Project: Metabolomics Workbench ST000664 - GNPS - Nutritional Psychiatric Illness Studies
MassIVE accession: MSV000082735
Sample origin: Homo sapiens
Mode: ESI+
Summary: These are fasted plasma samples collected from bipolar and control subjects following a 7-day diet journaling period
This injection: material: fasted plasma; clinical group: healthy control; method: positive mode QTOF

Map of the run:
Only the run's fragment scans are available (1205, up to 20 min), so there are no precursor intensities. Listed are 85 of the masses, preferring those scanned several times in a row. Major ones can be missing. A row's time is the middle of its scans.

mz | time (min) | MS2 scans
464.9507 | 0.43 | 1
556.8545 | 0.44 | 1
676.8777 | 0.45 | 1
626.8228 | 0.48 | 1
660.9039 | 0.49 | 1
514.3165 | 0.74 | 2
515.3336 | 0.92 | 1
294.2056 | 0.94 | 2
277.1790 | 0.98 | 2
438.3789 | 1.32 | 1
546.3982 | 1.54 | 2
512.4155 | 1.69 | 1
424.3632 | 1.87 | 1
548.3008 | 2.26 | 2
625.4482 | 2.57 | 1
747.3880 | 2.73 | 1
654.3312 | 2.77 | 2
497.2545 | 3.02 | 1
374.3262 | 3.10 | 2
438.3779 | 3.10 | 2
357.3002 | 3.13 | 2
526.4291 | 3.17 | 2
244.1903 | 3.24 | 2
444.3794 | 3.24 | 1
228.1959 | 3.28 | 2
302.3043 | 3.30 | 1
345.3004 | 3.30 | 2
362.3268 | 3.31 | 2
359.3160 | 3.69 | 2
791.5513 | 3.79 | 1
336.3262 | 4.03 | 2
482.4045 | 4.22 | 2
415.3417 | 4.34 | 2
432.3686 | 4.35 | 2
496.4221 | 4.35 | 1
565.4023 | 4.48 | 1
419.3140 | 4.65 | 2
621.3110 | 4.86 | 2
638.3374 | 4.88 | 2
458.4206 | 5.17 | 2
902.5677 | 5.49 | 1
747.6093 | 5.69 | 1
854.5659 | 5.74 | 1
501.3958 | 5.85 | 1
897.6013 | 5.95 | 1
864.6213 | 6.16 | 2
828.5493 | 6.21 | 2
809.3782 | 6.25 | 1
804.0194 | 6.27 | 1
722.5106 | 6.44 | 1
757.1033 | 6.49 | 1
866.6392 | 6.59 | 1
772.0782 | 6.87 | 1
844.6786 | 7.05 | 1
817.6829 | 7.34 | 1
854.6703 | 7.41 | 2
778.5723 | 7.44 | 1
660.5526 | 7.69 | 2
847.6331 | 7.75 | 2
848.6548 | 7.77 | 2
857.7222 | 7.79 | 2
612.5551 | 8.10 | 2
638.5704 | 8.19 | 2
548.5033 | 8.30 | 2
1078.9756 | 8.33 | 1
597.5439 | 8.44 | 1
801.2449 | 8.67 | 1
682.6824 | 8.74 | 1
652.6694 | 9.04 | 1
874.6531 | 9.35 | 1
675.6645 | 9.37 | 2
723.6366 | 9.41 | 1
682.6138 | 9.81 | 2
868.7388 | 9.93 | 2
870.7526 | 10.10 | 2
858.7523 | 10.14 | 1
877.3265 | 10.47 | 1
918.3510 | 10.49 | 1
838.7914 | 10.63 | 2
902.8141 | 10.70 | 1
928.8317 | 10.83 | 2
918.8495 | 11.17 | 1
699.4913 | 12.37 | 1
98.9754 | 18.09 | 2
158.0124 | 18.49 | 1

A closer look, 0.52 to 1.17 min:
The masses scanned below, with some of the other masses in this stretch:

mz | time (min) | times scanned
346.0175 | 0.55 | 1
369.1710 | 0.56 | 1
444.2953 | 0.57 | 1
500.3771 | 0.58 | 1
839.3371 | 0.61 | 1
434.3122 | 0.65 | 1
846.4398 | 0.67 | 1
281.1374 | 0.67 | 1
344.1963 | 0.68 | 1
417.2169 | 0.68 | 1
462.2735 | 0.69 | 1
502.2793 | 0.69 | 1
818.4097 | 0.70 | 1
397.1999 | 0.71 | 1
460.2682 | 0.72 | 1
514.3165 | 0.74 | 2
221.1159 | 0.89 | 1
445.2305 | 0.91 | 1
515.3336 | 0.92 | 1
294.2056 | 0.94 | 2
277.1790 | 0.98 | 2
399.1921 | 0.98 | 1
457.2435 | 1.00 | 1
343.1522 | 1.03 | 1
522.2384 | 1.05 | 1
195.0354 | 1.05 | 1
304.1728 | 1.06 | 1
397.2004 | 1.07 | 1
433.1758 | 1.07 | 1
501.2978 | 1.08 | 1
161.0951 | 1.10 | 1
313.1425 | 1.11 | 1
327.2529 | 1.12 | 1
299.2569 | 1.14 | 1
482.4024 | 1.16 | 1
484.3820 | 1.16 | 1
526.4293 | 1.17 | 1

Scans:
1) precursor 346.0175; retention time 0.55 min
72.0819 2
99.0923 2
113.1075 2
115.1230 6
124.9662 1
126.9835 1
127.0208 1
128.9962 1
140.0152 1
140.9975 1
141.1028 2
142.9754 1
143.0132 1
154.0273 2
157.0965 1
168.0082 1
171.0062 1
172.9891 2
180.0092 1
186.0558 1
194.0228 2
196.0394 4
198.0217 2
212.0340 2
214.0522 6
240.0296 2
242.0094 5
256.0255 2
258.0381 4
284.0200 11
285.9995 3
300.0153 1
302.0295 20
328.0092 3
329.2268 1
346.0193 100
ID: Likely metal adduct ion.

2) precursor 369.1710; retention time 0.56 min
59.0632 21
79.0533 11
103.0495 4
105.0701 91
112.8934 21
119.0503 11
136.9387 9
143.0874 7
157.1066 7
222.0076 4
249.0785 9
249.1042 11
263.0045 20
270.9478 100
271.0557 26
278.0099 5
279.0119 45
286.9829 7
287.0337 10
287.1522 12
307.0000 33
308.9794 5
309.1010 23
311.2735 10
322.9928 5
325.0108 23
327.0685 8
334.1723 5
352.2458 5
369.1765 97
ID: Best ion formula, uncertain: C22H25O5+. A better scan would help confirm this.

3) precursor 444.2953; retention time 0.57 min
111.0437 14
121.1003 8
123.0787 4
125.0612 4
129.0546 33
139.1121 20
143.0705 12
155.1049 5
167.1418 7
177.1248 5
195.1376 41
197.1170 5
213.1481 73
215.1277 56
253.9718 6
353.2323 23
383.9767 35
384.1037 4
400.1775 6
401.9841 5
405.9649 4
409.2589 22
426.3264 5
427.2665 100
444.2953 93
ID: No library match. Candidate ion formulas, none certain: C23H42NO7+ 0.89. The first would be C23H38O7 as [M+NH4]+. Under C23H42NO7+: assigned ions: 427.2665 C23H39O7+, 409.2589 C23H37O6+, 353.2323 C20H33O5+, 215.1277 C11H19O4+, 213.1481 C12H21O3+, 197.1170 C11H17O3+, 195.1376 C12H19O2+, 143.0705 C7H11O3+, 139.1121 C9H15O+, 129.0546 C6H9O3+, 121.1003 C9H13+, 111.0437 C6H7O2+. Losses from the precursor: H2O + NH3 to 409.2589, C3H9NO2 to 353.2323.

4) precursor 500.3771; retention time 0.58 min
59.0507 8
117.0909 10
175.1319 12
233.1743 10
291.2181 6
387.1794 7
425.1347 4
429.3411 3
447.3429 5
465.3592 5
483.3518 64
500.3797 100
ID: [M+NH4]+ of C24H50O9; a weak lead is PPG (8), CC(O)COC(C)COC(C)COC(C)COC(C)COC(C)COC(C)COC(C)CO or something close to it. Class: Organooxygen compounds. A better scan would help confirm this.
Ranked candidates for C24H50O9 [M+NH4]+:
- PPG (8), CC(O)COC(C)COC(C)COC(C)COC(C)COC(C)COC(C)COC(C)CO, p=23%
- not listed, p=77%
Peaks:
- 117.0909 C6H13O2+
- 175.1319 C9H19O3+
- 233.1743 C12H25O4+
- 483.3518 C24H51O9+ (NH3 lost)
- 500.3797 C24H54NO9+ (precursor)

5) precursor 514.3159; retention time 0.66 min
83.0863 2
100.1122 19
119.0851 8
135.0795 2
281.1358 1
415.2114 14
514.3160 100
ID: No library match. Candidate ion formulas, none certain: C30H44NO6+ 0.69. Under C30H44NO6+: peaks explained: 415.2114 C24H31O6+, 135.0795 C9H11O+, 119.0851 C9H11+, 100.1122 C6H14N+, 83.0863 C6H11+.

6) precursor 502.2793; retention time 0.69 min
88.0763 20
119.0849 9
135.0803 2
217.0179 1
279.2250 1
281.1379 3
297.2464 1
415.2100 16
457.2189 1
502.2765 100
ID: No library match. Candidate ion formulas, none certain: C28H40NO7+ 0.65. Under C28H40NO7+: assigned ions: 457.2189 C26H33O7+, 415.2100 C24H31O6+, 281.1379 C15H21O5+, 135.0803 C9H11O+, 119.0849 C9H11+, 88.0763 C4H10NO+.

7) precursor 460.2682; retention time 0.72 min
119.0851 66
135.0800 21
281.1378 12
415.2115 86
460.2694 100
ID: Best ion formula, uncertain: C26H38NO6+.
Peaks:
- 119.0851 C9H11+
- 135.0800 C9H11O+
- 281.1378 C15H21O5+
- 415.2115 C24H31O6+ (C2H7N lost)
- 460.2694 C26H38NO6+ (precursor)

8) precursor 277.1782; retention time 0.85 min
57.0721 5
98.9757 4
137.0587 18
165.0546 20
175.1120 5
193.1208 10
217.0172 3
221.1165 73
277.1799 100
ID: Best ion formula, uncertain: C17H25O3+.
Peaks:
- 137.0587 C8H9O2+
- 165.0546 C9H9O3+
- 175.1120 C12H15O+
- 221.1165 C13H17O3+ (C4H8 lost)
- 277.1799 C17H25O3+ (precursor)

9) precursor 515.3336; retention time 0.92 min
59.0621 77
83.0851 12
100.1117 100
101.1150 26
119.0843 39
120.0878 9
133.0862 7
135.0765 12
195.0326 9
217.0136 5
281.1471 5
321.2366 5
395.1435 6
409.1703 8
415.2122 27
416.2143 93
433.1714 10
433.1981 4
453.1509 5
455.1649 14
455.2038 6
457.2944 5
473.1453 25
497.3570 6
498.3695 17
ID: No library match. Formula: undetermined. Small ions: 100.1117 C6H14N+, 83.0851 C6H11+.

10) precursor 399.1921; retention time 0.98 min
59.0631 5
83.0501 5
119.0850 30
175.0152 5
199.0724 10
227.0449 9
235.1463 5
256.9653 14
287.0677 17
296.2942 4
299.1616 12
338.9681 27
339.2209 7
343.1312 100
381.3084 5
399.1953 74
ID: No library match. Candidate ion formulas, none certain: C22H27N2O5+ 0.12. Losses from the precursor: C4H8 to 343.1312.

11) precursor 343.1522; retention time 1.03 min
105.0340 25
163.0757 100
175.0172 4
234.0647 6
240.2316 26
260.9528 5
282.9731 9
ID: Tentatively Di(propylene glycol) dibenzoate, CC(COCC(C)OC(=O)c1ccccc1)OC(=O)c1ccccc1 (C20H22O5, [M+H]+). Class: Benzene and substituted derivatives. A better scan would help confirm this.
Ranked candidates for C20H22O5 [M+H]+:
- Di(propylene glycol) dibenzoate, CC(COCC(C)OC(=O)c1ccccc1)OC(=O)c1ccccc1, p=57%
- 2-(2-benzoyloxypropoxy)propyl benzoate, CC(COC(=O)c1ccccc1)OCC(C)OC(=O)c1ccccc1, p=10%
- 3-(3-benzoyloxypropoxy)propyl benzoate, O=C(OCCCOCCCOC(=O)c1ccccc1)c1ccccc1, p=9%
- 2-(1-benzoyloxypropan-2-yloxy)propyl benzoate, CC(COC(=O)c1ccccc1)OC(C)COC(=O)c1ccccc1, p=8%
- not listed, p=16%
Peaks:
- 105.0340 C7H5O+
- 163.0757 C10H11O2+

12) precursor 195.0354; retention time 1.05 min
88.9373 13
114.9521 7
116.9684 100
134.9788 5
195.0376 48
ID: Likely inorganic or metal-containing ion.

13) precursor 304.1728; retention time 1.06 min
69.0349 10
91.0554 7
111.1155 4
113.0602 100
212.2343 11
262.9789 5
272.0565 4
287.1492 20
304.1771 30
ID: Tentatively C=C(C)C(=O)OCCOCCOCCOC(=O)C(=C)C (C14H22O6, [M+NH4]+). A better scan would help confirm this.
Ranked candidates for C14H22O6 [M+NH4]+:
- C=C(C)C(=O)OCCOCCOCCOC(=O)C(=C)C, p=67%
- not listed, p=33%
Peaks:
- 91.0554 C7H7+
- 113.0602 C6H9O2+
- 287.1492 C14H23O6+ (NH3 lost)
- 304.1771 C14H26NO6+ (precursor)

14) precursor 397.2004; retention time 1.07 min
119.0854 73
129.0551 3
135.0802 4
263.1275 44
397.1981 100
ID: The ion is C24H29O5+.
Ranked candidates for C24H30O6 [M+H-H2O]+:
- Dimethyldibenzylidene sorbitol, Cc1ccc(C2OC3COC(c4ccc(C)c(C)c4)OC3C(C(O)CO)O2)cc1C, p=21%
- Cc1ccc(C)c(C2OC3COC(c4cc(C)ccc4C)OC3C(C(O)CO)O2)c1, p=4%
- not listed, p=75%
Peaks:
- 119.0854 C9H11+
- 129.0551 C6H9O3+
- 135.0802 C9H11O+
- 263.1275 C15H19O4+
- 397.1981 C24H29O5+ (precursor)

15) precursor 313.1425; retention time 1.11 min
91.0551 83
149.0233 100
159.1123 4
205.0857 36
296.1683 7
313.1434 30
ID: Likely Benzyl butyl phthalate, CCCCOC(=O)c1ccccc1C(=O)OCc1ccccc1 or a close isomer (C19H20O4, [M+H]+). Class: Benzene and substituted derivatives.
Ranked candidates for C19H20O4 [M+H]+:
- Benzyl butyl phthalate, CCCCOC(=O)c1ccccc1C(=O)OCc1ccccc1, p=46%
- not listed, p=54%
Peaks:
- 91.0551 C7H7+
- 149.0233 C8H5O3+
- 205.0857 C12H13O3+
- 313.1434 C19H21O4+ (precursor)

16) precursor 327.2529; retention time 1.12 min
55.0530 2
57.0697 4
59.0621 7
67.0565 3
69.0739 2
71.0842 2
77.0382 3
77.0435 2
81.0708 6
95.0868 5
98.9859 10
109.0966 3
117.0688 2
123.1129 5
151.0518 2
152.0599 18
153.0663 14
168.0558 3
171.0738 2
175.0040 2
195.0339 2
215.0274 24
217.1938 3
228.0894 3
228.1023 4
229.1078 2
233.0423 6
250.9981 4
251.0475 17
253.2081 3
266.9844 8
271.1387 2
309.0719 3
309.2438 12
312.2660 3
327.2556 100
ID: Best ion formula, uncertain: C19H35O4+. The call may need more than this one scan.

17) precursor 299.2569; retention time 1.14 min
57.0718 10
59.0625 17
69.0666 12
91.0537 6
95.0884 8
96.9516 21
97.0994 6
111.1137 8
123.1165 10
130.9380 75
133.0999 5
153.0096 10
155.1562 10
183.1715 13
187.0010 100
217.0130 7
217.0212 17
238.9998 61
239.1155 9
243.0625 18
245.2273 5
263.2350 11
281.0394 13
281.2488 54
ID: Best ion formula, uncertain: C18H35O3+. Some main peaks are unassigned, so the spectrum may be mixed.

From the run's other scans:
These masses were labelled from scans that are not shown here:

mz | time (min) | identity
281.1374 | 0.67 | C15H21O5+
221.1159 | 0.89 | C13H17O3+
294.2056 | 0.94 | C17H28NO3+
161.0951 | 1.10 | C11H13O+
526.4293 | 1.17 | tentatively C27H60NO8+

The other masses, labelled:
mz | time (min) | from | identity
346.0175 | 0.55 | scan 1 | probably a metal adduct ion
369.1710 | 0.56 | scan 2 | tentatively C22H25O5+
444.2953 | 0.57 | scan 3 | unknown
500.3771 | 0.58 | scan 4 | tentatively PPG (8) or an isomer, C24H50O9 [M+NH4]+, usually a lab contaminant
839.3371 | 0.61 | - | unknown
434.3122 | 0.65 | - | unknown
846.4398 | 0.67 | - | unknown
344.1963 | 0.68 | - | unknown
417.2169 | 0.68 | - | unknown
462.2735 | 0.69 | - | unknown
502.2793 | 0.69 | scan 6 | unknown
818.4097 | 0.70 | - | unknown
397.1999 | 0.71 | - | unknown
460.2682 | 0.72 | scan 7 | tentatively C26H38NO6+
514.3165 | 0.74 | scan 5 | unknown
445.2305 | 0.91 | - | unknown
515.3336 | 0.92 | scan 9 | unknown
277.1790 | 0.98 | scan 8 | tentatively C17H25O3+
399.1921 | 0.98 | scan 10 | unknown
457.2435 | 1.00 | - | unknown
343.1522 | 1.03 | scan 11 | tentatively Di(propylene glycol) dibenzoate, C20H22O5 [M+H]+, usually a lab contaminant
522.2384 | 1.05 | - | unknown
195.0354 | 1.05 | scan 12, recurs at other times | probably an inorganic or metal-containing ion (perhaps background, or a peak's tail)
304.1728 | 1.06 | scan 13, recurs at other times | tentatively C=C(C)C(=O)OCCOCCOCCOC(=O)C(=C)C, C14H22O6 [M+NH4]+, usually a lab contaminant (perhaps background, or a peak's tail)
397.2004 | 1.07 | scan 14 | C24H29O5+
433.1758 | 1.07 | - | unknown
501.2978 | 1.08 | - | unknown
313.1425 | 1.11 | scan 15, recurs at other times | likely Benzyl butyl phthalate or an isomer, C19H20O4 [M+H]+, usually a lab contaminant (perhaps background, or a peak's tail)
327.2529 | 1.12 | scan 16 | tentatively C19H35O4+
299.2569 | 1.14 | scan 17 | tentatively C18H35O3+ (the spectrum may be mixed)
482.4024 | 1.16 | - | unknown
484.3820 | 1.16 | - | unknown